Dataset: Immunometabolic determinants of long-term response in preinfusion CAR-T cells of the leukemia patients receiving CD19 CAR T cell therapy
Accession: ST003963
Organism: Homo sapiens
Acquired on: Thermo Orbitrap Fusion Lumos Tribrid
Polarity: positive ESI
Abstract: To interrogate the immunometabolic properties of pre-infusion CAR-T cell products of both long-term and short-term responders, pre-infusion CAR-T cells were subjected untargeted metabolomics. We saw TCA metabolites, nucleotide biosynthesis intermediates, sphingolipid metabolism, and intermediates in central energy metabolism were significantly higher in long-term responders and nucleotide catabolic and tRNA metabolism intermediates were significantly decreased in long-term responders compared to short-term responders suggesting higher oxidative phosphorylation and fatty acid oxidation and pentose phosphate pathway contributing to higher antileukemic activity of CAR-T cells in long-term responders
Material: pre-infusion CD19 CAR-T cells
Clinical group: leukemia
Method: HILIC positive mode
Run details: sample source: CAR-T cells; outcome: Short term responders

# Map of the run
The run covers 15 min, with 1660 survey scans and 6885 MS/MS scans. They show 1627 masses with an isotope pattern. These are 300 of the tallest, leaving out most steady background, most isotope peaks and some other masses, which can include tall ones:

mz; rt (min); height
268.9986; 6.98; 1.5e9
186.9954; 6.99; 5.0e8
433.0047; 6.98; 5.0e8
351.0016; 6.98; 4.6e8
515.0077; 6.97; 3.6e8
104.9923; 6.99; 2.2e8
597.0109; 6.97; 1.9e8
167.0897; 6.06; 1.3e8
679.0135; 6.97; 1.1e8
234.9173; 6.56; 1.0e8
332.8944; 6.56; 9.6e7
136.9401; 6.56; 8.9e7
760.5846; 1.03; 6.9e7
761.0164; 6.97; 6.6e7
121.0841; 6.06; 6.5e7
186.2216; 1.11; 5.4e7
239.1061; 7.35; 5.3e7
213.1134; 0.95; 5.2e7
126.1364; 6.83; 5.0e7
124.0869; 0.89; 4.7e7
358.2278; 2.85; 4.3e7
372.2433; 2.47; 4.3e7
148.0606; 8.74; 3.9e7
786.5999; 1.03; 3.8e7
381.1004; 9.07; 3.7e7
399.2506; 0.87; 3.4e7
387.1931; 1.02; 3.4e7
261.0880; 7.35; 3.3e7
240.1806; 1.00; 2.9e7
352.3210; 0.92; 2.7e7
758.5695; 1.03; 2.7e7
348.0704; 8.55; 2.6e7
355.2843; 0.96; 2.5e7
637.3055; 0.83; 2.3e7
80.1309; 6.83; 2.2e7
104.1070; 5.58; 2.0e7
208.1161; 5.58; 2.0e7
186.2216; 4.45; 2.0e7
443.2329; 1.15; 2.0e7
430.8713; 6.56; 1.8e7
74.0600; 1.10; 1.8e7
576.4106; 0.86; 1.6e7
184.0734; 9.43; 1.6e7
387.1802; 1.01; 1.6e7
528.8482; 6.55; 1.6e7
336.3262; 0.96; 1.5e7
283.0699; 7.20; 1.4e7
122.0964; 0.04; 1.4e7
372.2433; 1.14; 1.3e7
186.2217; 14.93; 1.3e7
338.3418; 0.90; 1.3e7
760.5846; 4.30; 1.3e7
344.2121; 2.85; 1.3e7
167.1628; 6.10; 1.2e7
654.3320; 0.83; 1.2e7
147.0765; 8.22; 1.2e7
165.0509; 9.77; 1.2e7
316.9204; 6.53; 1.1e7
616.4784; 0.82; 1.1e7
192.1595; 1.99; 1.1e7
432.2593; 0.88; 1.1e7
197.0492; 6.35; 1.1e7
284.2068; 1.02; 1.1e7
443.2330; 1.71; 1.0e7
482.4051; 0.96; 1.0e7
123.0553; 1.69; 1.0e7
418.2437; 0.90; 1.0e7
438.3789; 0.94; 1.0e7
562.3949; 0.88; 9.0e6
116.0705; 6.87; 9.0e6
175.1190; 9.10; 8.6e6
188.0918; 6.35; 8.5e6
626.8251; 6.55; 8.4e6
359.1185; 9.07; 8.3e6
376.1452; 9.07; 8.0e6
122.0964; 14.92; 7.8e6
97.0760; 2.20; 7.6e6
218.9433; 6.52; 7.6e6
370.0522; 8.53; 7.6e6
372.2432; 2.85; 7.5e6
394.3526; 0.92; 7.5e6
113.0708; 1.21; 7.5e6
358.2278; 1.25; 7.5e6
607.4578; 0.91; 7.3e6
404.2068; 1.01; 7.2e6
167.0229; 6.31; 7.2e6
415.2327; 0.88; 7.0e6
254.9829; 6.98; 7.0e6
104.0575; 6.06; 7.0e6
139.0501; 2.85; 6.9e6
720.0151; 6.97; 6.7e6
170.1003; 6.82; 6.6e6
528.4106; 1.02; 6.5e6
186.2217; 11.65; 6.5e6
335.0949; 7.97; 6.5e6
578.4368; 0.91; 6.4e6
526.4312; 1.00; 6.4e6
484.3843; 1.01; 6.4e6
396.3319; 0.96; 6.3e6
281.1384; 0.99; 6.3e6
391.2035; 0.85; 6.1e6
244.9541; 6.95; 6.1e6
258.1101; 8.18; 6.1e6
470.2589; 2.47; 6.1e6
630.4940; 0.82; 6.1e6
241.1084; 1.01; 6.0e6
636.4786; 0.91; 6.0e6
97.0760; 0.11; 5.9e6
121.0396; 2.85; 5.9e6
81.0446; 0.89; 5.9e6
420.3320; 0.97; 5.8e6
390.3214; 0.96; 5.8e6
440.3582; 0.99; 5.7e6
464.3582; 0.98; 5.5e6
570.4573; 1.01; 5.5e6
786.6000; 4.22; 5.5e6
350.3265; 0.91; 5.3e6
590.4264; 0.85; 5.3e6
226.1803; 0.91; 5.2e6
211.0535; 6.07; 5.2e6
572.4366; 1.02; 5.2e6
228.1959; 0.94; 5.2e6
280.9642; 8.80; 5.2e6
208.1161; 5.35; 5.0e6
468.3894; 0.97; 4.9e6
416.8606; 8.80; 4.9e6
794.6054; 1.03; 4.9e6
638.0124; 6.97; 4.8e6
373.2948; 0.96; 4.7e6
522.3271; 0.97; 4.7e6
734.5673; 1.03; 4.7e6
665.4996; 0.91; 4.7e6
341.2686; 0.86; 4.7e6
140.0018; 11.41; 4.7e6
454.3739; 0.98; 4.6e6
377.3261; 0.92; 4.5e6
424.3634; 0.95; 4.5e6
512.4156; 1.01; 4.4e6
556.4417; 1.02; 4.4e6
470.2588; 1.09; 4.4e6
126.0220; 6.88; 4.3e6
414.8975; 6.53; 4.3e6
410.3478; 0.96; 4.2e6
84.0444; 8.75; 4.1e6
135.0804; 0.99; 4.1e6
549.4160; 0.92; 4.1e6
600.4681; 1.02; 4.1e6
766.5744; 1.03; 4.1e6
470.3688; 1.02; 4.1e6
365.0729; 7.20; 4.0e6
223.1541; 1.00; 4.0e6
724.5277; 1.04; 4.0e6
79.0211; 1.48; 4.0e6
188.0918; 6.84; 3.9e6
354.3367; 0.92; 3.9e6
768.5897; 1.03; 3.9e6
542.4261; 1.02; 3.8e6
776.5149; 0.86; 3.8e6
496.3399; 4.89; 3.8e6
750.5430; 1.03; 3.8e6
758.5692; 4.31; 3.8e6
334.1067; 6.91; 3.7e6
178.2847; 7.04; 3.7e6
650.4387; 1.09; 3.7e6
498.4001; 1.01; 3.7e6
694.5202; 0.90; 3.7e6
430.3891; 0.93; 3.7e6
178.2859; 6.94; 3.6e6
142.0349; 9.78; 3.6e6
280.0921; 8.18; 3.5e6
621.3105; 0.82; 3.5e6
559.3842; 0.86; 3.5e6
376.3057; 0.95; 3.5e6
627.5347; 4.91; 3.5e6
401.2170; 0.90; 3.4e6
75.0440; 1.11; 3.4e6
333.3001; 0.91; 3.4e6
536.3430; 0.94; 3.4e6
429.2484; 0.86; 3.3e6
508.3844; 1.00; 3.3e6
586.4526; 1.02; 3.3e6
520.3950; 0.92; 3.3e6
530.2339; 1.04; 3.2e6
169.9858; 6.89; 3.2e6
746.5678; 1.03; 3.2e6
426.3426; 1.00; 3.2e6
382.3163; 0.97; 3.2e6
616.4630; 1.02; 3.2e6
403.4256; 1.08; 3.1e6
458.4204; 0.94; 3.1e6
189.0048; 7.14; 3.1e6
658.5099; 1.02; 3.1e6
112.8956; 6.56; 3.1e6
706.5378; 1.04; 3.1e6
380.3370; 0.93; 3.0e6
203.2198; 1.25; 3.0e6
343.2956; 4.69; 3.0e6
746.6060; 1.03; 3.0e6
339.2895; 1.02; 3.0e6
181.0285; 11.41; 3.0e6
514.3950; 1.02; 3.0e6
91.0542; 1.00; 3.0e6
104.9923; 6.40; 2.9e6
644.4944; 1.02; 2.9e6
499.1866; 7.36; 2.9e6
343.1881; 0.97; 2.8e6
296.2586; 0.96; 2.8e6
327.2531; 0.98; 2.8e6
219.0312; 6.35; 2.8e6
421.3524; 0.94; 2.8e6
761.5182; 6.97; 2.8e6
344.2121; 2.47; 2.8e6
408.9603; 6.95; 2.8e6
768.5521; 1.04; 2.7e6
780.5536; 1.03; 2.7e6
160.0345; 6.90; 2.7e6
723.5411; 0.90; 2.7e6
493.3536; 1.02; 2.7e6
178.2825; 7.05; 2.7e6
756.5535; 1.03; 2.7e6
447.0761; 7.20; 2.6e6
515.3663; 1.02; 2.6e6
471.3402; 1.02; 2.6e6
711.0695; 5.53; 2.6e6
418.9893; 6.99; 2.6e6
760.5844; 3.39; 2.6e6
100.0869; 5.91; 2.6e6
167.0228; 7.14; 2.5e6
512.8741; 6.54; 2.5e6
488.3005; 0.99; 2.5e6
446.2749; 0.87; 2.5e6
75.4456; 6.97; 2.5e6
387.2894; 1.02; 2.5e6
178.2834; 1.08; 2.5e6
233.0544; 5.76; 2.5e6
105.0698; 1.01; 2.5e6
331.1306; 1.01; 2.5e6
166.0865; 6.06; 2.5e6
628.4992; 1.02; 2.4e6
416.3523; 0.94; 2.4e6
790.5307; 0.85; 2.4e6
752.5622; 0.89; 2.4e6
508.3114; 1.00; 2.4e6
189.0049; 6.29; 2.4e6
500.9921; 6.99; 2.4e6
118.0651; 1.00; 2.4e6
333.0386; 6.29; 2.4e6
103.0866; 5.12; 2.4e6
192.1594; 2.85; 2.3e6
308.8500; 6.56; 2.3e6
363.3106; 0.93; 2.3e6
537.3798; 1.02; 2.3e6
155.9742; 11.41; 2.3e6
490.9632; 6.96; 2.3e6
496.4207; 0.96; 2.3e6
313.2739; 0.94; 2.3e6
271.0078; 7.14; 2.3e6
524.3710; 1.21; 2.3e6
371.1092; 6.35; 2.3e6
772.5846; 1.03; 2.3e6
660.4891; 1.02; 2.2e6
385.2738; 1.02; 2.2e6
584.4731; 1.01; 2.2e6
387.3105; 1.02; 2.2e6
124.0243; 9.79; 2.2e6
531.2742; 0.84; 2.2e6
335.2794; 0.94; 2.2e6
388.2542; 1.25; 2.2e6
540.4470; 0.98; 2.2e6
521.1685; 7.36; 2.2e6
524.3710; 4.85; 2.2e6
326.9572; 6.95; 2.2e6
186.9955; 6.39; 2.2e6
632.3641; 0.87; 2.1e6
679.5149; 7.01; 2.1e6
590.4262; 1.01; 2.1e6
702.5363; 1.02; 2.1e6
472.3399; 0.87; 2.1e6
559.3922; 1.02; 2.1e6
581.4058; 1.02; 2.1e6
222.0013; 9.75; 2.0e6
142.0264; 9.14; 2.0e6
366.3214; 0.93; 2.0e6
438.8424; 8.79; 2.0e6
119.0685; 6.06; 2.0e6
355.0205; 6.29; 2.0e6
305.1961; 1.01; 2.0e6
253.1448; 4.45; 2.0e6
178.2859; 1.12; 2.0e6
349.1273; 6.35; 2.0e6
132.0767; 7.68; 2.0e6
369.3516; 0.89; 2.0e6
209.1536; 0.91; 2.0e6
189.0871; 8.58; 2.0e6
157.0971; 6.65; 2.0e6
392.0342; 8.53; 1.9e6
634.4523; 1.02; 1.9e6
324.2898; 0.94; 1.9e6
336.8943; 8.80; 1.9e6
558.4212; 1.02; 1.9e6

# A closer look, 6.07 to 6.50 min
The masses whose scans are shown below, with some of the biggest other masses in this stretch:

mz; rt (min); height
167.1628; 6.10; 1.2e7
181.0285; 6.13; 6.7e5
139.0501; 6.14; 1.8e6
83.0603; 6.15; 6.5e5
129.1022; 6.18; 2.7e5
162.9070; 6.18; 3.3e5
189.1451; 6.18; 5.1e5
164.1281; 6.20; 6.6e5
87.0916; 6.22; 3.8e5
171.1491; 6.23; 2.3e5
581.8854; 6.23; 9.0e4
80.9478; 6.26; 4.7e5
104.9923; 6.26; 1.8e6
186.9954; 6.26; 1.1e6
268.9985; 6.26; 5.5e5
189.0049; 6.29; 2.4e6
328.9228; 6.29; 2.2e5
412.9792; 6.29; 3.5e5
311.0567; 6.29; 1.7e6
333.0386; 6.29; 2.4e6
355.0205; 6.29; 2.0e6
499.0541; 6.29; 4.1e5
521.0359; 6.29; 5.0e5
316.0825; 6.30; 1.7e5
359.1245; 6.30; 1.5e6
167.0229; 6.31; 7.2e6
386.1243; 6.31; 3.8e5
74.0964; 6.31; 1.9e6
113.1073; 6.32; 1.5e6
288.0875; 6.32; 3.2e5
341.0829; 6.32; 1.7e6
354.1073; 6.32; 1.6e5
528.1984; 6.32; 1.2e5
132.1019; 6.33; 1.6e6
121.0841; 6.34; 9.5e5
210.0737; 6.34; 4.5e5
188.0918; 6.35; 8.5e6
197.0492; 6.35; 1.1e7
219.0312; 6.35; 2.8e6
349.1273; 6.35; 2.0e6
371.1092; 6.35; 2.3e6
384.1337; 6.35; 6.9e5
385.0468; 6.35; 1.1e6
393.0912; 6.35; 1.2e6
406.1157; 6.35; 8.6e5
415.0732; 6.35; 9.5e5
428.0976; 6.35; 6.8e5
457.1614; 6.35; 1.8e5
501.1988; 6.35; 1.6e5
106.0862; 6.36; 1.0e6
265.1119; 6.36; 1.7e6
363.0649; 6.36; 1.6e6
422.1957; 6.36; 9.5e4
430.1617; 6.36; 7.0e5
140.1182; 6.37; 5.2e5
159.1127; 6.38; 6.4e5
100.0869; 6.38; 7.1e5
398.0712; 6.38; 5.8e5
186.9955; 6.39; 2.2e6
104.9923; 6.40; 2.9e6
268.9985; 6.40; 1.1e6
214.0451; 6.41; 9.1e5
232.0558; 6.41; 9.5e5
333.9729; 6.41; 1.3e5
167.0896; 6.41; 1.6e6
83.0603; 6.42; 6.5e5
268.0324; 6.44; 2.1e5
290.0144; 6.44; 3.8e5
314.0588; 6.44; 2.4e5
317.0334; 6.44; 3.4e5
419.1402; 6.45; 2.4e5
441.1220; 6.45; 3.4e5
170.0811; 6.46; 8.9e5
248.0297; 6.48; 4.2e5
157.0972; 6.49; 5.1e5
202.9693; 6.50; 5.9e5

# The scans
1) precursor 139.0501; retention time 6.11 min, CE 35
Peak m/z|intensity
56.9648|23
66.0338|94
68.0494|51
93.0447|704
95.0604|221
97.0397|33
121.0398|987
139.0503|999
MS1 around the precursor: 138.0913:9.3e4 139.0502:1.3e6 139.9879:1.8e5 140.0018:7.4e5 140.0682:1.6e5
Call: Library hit: Urocanic acid; C6H6N2O2; [M+H]+; O=C(O)C=Cc1c[nH]cn1. No standard was run, so an isomer is possible. Compound class: Organoheterocyclic compounds / Azoles.
Peak assignments: 139.0503 = C6H7N2O2+ precursor; 121.0398 = C6H5N2O+ loss of H2O; 97.0397 = C4H5N2O+ loss of C2H2O; 95.0604 = C5H7N2+ loss of CO2; 93.0447 = C5H5N2+ loss of CH2O2; 68.0494 = C4H6N+ loss of C2HNO2; 66.0338 = C4H4N+ loss of C2H3NO2

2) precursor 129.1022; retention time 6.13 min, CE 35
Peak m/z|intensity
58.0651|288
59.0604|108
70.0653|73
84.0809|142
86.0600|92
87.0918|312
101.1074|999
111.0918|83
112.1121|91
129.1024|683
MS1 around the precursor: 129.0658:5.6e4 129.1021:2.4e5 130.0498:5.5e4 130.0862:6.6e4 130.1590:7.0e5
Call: Ion C6H13N2O+, likely [M+H]+ of C6H12N2O; structure open.
Candidates for C6H12N2O [M+H]+, with the chance of each: 4-methylpiperazine-1-carbaldehyde, CN1CCN(C=O)CC1 (35%); 1-Acetylpiperazine, CC(=O)N1CCNCC1 (4%); something else (61%)
Peak assignments: 129.1024 = C6H13N2O+ precursor; 111.0918 = C6H11N2+ loss of H2O; 101.1074 = C5H13N2+ loss of CO; 87.0918 = C4H11N2+ loss of C2H2O; 86.0600 = C4H8NO+ loss of C2H5N; 84.0809 = C5H10N+ loss of CH3NO; 70.0653 = C4H8N+ loss of C2H5NO; 59.0604 = C2H7N2+ loss of C4H6O; 58.0651 = C3H8N+ loss of C3H5NO

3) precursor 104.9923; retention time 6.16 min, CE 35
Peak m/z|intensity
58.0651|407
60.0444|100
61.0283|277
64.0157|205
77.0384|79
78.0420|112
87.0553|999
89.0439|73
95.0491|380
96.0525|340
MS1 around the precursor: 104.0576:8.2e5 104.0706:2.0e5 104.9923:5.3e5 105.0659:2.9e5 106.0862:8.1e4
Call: No confident formula. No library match.

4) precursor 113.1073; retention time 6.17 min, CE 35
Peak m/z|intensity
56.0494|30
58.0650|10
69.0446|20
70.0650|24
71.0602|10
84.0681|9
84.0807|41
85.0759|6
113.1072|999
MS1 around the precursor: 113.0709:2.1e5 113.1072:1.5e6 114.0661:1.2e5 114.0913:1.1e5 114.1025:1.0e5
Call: Putatively 1,4-Diazabicyclo[2.2.2]octane (C6H12N2, [M+H]+): C1CN2CCN1CC2 Isomers are not excluded. Compound class: Organoheterocyclic compounds > Diazinanes.
Peak assignments: 113.1072 = C6H13N2+ precursor; 84.0807 = C5H10N+ loss of CH3N; 70.0650 = C4H8N+ loss of C2H5N; 58.0650 = C3H8N+ loss of C3H5N; 56.0494 = C3H6N+ loss of C3H7N

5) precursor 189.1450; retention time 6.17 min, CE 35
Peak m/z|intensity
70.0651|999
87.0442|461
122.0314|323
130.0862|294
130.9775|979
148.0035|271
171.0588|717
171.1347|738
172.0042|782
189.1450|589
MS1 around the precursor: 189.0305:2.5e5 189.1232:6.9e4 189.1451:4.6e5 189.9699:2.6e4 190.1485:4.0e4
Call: Mass differences fit H2O to 171.1347. No confident formula. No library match.

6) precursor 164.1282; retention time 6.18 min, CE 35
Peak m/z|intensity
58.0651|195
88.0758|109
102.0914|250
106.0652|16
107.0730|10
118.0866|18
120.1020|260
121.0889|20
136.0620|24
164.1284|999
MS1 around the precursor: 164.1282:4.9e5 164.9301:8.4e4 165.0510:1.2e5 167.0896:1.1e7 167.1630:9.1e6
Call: Composition C7H18NO3+; not identified further. Class: Organonitrogen compounds.
Peak assignments: 164.1284 = C7H18NO3+ precursor; 120.1020 = C5H14NO2+ loss of C2H4O; 118.0866 = C5H12NO2+ loss of C2H6O; 102.0914 = C5H12NO+ loss of C2H6O2; 88.0758 = C4H10NO+ loss of C3H8O2; 58.0651 = C3H8N+

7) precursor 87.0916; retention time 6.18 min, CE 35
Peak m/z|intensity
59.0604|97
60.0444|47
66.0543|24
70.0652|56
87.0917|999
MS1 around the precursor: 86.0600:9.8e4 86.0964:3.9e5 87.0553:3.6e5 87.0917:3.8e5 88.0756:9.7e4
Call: Ion C4H11N2+, likely [M+H]+ of C4H10N2; structure open. The spectrum may be mixed.
Candidates for C4H10N2 [M+H]+, with the chance of each: Piperazine, C1CNCCN1 (23%); 2-methylazetidin-2-amine, CC1(N)CCN1 (5%); pyrrolidin-3-amine, NC1CCNC1 (4%); something else (68%)
Peak assignments: 87.0917 = C4H11N2+ precursor; 70.0652 = C4H8N+ loss of NH3; 59.0604 = C2H7N2+ loss of C2H4

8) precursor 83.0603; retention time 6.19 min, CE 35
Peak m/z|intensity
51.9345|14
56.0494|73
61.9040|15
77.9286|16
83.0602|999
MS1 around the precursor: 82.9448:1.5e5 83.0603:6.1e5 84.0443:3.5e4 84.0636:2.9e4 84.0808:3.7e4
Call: Ion C4H7N2+, likely [M+H]+ of C4H6N2; structure open.
Candidates for C4H6N2 [M+H]+, with the chance of each: Fomepizole, Cc1cn[nH]c1 (41%); 1-Methylimidazole, Cn1ccnc1 (14%); 4-methylimidazole, Cc1cnc[nH]1 (5%); something else (40%)
Peak assignments: 83.0602 = C4H7N2+ precursor; 56.0494 = C3H6N+ loss of HCN

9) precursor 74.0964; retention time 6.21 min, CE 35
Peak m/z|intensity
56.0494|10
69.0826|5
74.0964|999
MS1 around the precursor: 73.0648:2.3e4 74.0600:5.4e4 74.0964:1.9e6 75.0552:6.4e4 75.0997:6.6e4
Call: Best ion formula, uncertain: C4H12N+. A better scan would help confirm this.

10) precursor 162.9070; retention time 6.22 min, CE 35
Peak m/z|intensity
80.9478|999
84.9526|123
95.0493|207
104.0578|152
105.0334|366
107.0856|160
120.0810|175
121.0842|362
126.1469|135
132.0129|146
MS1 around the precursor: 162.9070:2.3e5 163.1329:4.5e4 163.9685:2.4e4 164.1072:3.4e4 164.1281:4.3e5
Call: No confident formula. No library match.

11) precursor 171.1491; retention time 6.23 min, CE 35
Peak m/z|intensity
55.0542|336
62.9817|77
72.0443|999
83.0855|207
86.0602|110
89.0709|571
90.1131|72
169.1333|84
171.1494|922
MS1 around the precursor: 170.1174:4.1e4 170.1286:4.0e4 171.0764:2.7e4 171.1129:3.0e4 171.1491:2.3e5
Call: Ion C9H19N2O+, likely [M+H]+ of C9H18N2O; structure open.
Candidates for C9H18N2O [M+H]+, with the chance of each: 3-Cyclohexyl-1,1-dimethylurea, CN(C)C(=O)NC1CCCCC1 (14%); something else (86%)
Peak assignments: 171.1494 = C9H19N2O+ precursor; 89.0709 = C3H9N2O+ loss of C6H10; 86.0602 = C4H8NO+ loss of C5H11N; 83.0855 = C6H11+ loss of C3H8N2O; 72.0443 = C3H6NO+ loss of C6H13N; 55.0542 = C4H7+

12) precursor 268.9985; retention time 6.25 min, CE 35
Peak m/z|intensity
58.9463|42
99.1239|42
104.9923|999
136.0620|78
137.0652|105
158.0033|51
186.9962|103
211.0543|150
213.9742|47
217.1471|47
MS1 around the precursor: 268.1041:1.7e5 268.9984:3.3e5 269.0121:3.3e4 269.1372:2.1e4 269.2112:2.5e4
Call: Probably not a sample metabolite as such: salt cluster ion, C6H9O6Na4+.

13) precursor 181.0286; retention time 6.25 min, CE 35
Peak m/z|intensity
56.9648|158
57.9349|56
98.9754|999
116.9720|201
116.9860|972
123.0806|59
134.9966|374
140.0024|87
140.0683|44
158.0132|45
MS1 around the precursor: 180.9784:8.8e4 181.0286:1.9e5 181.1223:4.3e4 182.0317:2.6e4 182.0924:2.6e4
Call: Reads as inorganic or metal-containing ion.

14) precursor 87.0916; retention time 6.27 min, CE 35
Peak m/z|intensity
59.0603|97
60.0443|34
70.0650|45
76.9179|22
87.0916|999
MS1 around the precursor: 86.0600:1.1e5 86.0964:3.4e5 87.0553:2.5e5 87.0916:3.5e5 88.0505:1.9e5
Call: Ion C4H11N2+, likely [M+H]+ of C4H10N2; structure open. The spectrum may be mixed.
Candidates for C4H10N2 [M+H]+, with the chance of each: Piperazine, C1CNCCN1 (23%); 2-methylazetidin-2-amine, CC1(N)CCN1 (5%); pyrrolidin-3-amine, NC1CCNC1 (4%); something else (68%)
Peak assignments: 87.0916 = C4H11N2+ precursor; 70.0650 = C4H8N+ loss of NH3; 59.0603 = C2H7N2+ loss of C2H4

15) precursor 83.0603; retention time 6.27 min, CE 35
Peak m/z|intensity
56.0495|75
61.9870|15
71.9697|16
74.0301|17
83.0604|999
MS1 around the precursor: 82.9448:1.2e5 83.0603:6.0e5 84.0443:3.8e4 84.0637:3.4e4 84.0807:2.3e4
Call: Ion C4H7N2+, likely [M+H]+ of C4H6N2; structure open.
Candidates for C4H6N2 [M+H]+, with the chance of each: Fomepizole, Cc1cn[nH]c1 (41%); 1-Methylimidazole, Cn1ccnc1 (14%); 4-methylimidazole, Cc1cnc[nH]1 (5%); something else (40%)
Peak assignments: 83.0604 = C4H7N2+ precursor; 56.0495 = C3H6N+ loss of HCN

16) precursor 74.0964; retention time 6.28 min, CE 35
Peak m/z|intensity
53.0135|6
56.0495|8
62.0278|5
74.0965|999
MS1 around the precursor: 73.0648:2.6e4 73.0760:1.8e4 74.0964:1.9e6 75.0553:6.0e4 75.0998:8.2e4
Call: Composition C4H12N+; not identified further. Possibly formed in the source.

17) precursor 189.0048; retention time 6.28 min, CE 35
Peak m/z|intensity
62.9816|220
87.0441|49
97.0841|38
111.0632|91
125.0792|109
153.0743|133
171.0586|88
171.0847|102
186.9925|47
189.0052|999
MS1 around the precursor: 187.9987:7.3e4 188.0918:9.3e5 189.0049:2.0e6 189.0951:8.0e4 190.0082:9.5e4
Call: No confident formula. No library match.

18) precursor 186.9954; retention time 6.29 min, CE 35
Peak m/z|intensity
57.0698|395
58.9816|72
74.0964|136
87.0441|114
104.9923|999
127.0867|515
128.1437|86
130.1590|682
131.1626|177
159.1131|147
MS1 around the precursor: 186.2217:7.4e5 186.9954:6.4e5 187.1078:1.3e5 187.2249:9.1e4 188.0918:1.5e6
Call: No confident formula. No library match.

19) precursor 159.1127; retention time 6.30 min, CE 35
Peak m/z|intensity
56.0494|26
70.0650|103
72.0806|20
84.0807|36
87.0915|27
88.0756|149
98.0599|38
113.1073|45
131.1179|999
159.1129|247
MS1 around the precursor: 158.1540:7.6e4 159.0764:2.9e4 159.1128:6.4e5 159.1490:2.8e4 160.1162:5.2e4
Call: Likely 4-(2-hydroxyethyl)piperazine-1-carbaldehyde, O=CN1CCN(CCO)CC1 (C7H14N2O2, [M+H]+). Class: Diazinanes.
Candidates for C7H14N2O2 [M+H]+, with the chance of each: 4-(2-hydroxyethyl)piperazine-1-carbaldehyde, O=CN1CCN(CCO)CC1 (74%); 1-(2-hydroxyethyl)-3-methylpiperazin-2-one, CC1NCCN(CCO)C1=O (3%); something else (23%)
Peak assignments: 159.1129 = C7H15N2O2+ precursor; 131.1179 = C6H15N2O+ loss of CO; 113.1073 = C6H13N2+ loss of CH2O2; 88.0756 = C4H10NO+ loss of C3H5NO; 70.0650 = C4H8N+ loss of C3H7NO2

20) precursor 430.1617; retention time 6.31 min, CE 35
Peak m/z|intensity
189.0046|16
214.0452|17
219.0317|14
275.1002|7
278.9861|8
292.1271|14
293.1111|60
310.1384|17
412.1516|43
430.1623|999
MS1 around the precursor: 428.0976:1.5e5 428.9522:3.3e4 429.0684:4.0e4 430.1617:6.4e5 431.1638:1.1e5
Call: Mass differences fit H2O to 412.1516. Ranked ion formulas (unconfirmed): C16H29N3NaO7S+ 0.42. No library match.

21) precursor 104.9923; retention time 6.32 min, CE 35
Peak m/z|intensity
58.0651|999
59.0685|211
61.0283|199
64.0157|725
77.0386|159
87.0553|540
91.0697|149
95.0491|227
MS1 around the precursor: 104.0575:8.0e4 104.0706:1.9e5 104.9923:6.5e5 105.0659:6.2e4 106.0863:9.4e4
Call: No confident formula. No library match.

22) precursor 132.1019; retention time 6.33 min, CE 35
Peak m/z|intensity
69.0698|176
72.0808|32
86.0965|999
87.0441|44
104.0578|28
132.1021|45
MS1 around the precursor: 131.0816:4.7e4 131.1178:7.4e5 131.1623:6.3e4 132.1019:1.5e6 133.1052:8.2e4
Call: [M+H]+ of C6H13NO2; a weak lead is Isoleucine, CCC(C)C(N)C(=O)O or something close to it. Class: Carboxylic acids and derivatives.
Peak assignments: 132.1021 = C6H14NO2+ precursor; 87.0441 = C4H7O2+ loss of C2H7N; 86.0965 = C5H12N+ loss of CH2O2; 69.0698 = C5H9+ loss of CH5NO2

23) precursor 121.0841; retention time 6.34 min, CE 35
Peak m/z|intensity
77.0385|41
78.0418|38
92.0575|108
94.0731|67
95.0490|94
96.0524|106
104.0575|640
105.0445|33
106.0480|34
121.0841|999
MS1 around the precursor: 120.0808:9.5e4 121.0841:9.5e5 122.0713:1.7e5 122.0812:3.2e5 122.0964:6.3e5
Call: Mass differences fit NH3 to 104.0575, HCN to 94.0731. No confident formula. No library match.

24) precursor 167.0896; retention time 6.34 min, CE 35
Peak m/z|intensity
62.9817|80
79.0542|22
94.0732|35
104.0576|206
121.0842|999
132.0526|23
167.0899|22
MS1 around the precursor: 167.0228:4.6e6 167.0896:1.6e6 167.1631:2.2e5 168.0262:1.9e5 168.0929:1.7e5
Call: Composition C9H12NO2+; not identified further. What was isolated is the M+1 isotope of that ion. The spectrum may be mixed.

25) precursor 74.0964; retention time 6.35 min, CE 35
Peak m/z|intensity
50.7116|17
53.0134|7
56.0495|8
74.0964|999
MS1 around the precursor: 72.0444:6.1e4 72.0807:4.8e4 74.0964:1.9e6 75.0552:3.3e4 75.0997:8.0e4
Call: Best ion formula, uncertain: C4H12N+. A better scan would help confirm this.

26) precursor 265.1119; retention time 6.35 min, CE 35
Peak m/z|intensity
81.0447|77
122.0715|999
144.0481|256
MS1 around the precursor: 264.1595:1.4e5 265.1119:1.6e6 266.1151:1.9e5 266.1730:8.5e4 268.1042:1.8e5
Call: Composition C12H17N4OS+; not identified further. Class: Diazines.
Peak assignments: 144.0481 = C6H10NOS+; 122.0715 = C6H8N3+; 81.0447 = C4H5N2+

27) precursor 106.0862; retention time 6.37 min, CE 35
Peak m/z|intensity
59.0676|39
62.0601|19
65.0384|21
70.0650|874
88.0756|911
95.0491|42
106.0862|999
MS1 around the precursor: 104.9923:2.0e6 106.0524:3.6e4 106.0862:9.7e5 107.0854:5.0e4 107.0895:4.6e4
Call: C4H11NO2, seen as [M+H]+; assigned to Diethanolamine, OCCNCCO. Class: Organonitrogen compounds.
Candidates for C4H11NO2 [M+H]+, with the chance of each: Diethanolamine, OCCNCCO (93%); something else (7%)
Peak assignments: 106.0862 = C4H12NO2+ precursor; 88.0756 = C4H10NO+ loss of H2O; 70.0650 = C4H8N+ loss of 2 H2O

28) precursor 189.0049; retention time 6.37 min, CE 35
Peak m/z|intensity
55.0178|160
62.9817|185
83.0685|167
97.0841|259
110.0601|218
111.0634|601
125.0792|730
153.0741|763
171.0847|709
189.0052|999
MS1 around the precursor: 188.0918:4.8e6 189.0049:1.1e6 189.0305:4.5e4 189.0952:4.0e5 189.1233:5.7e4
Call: Fragments with one fitting formula: 55.0178 C3H3O+. No confident formula. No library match.

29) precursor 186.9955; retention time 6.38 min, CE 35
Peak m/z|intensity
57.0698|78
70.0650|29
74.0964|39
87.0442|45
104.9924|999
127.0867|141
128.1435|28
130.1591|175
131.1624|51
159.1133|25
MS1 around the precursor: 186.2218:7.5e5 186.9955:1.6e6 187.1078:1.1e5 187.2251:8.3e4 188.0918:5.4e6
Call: No confident formula. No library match.

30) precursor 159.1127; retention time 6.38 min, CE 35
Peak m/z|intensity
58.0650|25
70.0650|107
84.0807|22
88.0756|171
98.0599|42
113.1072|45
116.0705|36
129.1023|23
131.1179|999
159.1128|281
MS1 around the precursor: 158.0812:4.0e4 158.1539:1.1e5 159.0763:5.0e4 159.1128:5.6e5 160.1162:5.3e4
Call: Likely 4-(2-hydroxyethyl)piperazine-1-carbaldehyde, O=CN1CCN(CCO)CC1 (C7H14N2O2, [M+H]+). Class: Diazinanes.
Candidates for C7H14N2O2 [M+H]+, with the chance of each: 4-(2-hydroxyethyl)piperazine-1-carbaldehyde, O=CN1CCN(CCO)CC1 (74%); 1-(2-hydroxyethyl)-3-methylpiperazin-2-one, CC1NCCN(CCO)C1=O (3%); something else (23%)
Peak assignments: 159.1128 = C7H15N2O2+ precursor; 131.1179 = C6H15N2O+ loss of CO; 113.1072 = C6H13N2+ loss of CH2O2; 98.0599 = C5H8NO+ loss of C2H7NO; 88.0756 = C4H10NO+ loss of C3H5NO; 70.0650 = C4H8N+ loss of C3H7NO2

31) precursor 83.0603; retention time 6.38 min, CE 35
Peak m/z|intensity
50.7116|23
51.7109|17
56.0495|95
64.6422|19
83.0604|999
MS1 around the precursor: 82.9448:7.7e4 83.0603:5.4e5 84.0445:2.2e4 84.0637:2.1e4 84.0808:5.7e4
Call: Composition C4H7N2+; not identified further. A better scan would help confirm this.
Candidates for C4H6N2 [M+H]+, with the chance of each: Fomepizole, Cc1cn[nH]c1 (14%); 1-Methylimidazole, Cn1ccnc1 (4%); something else (82%)
Peak assignments: 83.0604 = C4H7N2+ precursor; 56.0495 = C3H6N+ loss of HCN

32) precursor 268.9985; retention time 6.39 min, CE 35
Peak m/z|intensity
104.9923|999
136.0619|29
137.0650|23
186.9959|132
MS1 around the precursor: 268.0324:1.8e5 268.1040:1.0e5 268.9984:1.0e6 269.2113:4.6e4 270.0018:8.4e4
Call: Probably not a sample metabolite as such: salt cluster ion, C6H9O6Na4+.

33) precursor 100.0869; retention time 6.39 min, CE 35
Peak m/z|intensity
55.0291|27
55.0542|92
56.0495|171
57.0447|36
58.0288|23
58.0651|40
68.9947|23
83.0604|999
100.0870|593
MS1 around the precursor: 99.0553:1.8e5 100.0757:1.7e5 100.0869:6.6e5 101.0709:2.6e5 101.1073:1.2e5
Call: Ion C4H10N3+, likely [M+H]+ of C4H9N3; structure open.
Peak assignments: 100.0870 = C4H10N3+ precursor; 83.0604 = C4H7N2+ loss of NH3; 56.0495 = C3H6N+ loss of CH4N2

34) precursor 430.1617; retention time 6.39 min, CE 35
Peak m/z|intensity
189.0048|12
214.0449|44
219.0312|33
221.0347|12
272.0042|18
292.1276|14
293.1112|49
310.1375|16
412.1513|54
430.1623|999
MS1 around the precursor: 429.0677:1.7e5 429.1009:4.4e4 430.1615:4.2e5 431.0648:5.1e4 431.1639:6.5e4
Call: Mass differences fit H2O to 412.1513. Ranked ion formulas (unconfirmed): C16H29N3NaO7S+ 0.45; C22H28N3O2S2+ 0.34. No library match.

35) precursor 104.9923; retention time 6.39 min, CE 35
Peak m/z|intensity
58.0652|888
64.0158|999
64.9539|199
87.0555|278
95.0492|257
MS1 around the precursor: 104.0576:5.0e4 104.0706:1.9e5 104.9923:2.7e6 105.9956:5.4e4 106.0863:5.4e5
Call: No confident formula. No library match.

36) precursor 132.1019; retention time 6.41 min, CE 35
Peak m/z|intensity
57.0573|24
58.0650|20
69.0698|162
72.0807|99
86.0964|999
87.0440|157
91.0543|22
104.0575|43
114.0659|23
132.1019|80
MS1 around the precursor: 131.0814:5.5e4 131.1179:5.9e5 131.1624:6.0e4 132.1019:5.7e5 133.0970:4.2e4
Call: [M+H]+ of C6H13NO2; a weak lead is Leucine, CC(C)CC(N)C(=O)O or something close to it. Class: Carboxylic acids and derivatives.
Peak assignments: 132.1019 = C6H14NO2+ precursor; 87.0440 = C4H7O2+ loss of C2H7N; 86.0964 = C5H12N+ loss of CH2O2; 72.0807 = C4H10N+ loss of C2H4O2; 69.0698 = C5H9+ loss of CH5NO2

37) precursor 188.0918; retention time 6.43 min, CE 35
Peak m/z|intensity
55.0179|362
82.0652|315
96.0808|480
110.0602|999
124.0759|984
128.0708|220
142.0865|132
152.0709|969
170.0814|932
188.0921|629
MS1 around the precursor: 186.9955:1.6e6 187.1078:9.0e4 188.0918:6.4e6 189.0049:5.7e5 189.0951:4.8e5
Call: Ion C8H14NO4+, likely [M+H]+ of C8H13NO4; structure open.
Candidates for C8H13NO4 [M+H]+, with the chance of each: N=C(CCCC(=O)O)CCC(=O)O (in silico) (11%); something else (89%)
Peak assignments: 188.0921 = C8H14NO4+ precursor; 170.0814 = C8H12NO3+ loss of H2O; 152.0709 = C8H10NO2+ loss of 2 H2O; 142.0865 = C7H12NO2+ loss of CH2O2; 128.0708 = C6H10NO2+ loss of C2H4O2; 124.0759 = C7H10NO+ loss of CH2O2 + H2O; 110.0602 = C6H8NO+ loss of C2H6O3; 96.0808 = C6H10N+ loss of C2H4O4; 82.0652 = C5H8N+; 55.0179 = C3H3O+

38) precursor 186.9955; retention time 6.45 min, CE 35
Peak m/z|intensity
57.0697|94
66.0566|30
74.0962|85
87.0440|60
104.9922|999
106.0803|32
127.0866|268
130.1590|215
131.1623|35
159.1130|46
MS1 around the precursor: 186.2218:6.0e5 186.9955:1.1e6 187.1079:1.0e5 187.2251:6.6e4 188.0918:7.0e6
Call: No confident formula. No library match.

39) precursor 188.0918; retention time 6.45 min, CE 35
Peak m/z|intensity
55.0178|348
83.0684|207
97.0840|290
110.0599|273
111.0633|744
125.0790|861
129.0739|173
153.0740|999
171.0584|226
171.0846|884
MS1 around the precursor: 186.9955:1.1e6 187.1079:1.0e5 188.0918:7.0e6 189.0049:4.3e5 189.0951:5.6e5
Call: Best ion formula, uncertain: C8H14NO4+. Some main peaks are unassigned, so the spectrum may be mixed.

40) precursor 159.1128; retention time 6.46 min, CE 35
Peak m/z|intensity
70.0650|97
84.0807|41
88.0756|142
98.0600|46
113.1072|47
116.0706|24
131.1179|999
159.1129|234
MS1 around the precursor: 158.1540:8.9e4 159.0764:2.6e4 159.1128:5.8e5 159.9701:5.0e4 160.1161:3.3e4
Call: Likely 4-(2-hydroxyethyl)piperazine-1-carbaldehyde, O=CN1CCN(CCO)CC1 (C7H14N2O2, [M+H]+). Class: Diazinanes.
Candidates for C7H14N2O2 [M+H]+, with the chance of each: 4-(2-hydroxyethyl)piperazine-1-carbaldehyde, O=CN1CCN(CCO)CC1 (74%); 1-(2-hydroxyethyl)-3-methylpiperazin-2-one, CC1NCCN(CCO)C1=O (3%); something else (23%)
Peak assignments: 159.1129 = C7H15N2O2+ precursor; 131.1179 = C6H15N2O+ loss of CO; 113.1072 = C6H13N2+ loss of CH2O2; 98.0600 = C5H8NO+ loss of C2H7NO; 88.0756 = C4H10NO+ loss of C3H5NO; 84.0807 = C5H10N+ loss of C2H5NO2; 70.0650 = C4H8N+ loss of C3H7NO2

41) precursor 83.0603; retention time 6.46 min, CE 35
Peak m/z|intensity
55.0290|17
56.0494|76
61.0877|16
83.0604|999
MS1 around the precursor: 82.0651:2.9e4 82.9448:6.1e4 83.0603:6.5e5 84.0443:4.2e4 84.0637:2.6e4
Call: Ion C4H7N2+, likely [M+H]+ of C4H6N2; structure open.
Candidates for C4H6N2 [M+H]+, with the chance of each: Fomepizole, Cc1cn[nH]c1 (33%); 1-Methylimidazole, Cn1ccnc1 (8%); 4-methylimidazole, Cc1cnc[nH]1 (7%); something else (52%)
Peak assignments: 83.0604 = C4H7N2+ precursor; 56.0494 = C3H6N+ loss of HCN; 55.0290 = C2H3N2+ loss of C2H4

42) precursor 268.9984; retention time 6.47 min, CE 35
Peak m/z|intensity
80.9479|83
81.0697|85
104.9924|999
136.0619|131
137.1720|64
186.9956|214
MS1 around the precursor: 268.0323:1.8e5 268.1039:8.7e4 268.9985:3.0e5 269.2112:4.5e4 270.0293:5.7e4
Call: Probably not a sample metabolite as such: salt cluster ion, C6H9O6Na4+.

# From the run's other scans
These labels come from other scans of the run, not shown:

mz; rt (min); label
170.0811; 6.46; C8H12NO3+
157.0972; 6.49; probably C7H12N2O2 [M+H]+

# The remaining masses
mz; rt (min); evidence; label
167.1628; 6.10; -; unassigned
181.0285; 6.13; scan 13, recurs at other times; probably an inorganic or metal-containing ion (perhaps background, or a peak's tail)
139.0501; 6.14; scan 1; putatively Urocanic acid, C6H6N2O2 [M+H]+
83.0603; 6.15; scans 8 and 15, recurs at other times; probably C4H6N2 [M+H]+ (perhaps background, or a peak's tail)
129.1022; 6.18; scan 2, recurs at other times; probably C6H12N2O [M+H]+ (perhaps background, or a peak's tail)
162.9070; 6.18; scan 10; unassigned
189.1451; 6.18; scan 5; unassigned
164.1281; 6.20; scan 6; C7H18NO3+
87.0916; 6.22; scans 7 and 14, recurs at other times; probably C4H10N2 [M+H]+ (the spectrum may be mixed) (perhaps background, or a peak's tail)
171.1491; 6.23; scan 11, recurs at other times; probably C9H18N2O [M+H]+ (perhaps background, or a peak's tail)
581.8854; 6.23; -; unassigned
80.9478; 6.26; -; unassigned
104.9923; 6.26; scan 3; unassigned
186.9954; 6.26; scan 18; unassigned
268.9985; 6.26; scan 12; probably a salt cluster ion
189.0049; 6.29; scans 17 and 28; unassigned
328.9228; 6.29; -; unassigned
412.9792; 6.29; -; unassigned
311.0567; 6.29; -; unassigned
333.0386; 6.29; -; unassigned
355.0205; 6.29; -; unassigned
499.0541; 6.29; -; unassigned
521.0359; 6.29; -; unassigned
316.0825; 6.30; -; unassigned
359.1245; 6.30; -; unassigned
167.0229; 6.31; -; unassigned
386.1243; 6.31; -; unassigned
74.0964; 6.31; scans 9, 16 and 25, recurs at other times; tentatively C4H12N+ (perhaps background, or a peak's tail)
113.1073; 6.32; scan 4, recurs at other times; putatively 1,4-Diazabicyclo[2.2.2]octane, C6H12N2 [M+H]+, usually a lab contaminant (perhaps background, or a peak's tail)
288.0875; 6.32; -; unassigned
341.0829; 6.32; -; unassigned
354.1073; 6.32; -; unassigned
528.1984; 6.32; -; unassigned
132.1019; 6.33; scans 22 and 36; tentatively Isoleucine or an isomer, C6H13NO2 [M+H]+
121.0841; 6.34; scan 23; unassigned
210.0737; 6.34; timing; probably [M+Na]+ of the molecule that gives 188.0918 (C8H13NO4)
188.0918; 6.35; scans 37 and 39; probably C8H13NO4 [M+H]+
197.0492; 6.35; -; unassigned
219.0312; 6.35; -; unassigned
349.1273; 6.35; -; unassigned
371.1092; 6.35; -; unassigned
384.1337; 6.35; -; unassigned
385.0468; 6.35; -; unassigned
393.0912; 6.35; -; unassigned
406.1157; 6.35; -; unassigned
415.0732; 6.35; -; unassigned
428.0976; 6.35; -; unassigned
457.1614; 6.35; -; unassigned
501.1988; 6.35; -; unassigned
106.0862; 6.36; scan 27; Diethanolamine, C4H11NO2 [M+H]+, usually a lab contaminant
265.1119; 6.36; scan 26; C12H17N4OS+
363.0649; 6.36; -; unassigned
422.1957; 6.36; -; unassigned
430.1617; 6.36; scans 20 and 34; unassigned
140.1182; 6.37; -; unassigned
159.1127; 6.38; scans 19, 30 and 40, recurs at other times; likely 4-(2-hydroxyethyl)piperazine-1-carbaldehyde, C7H14N2O2 [M+H]+, usually a lab contaminant (perhaps background, or a peak's tail)
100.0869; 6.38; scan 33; probably C4H9N3 [M+H]+
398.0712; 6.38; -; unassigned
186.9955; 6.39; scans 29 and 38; unassigned
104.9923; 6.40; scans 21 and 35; unassigned
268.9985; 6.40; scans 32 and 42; probably a salt cluster ion
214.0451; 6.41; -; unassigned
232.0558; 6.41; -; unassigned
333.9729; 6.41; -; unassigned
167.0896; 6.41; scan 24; perhaps an isotope peak of C9H12NO2+
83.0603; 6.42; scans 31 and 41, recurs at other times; probably C4H6N2 [M+H]+ (perhaps background, or a peak's tail)
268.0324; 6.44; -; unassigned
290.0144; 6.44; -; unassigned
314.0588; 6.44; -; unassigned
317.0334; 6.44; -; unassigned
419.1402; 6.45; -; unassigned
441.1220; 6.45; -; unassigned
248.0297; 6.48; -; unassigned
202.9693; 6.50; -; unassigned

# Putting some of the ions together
- At 6.35 min, 2 masses probably come from one molecule, C8H13NO4: 188.0918 [M+H]+ and 210.0737 [M+Na]+.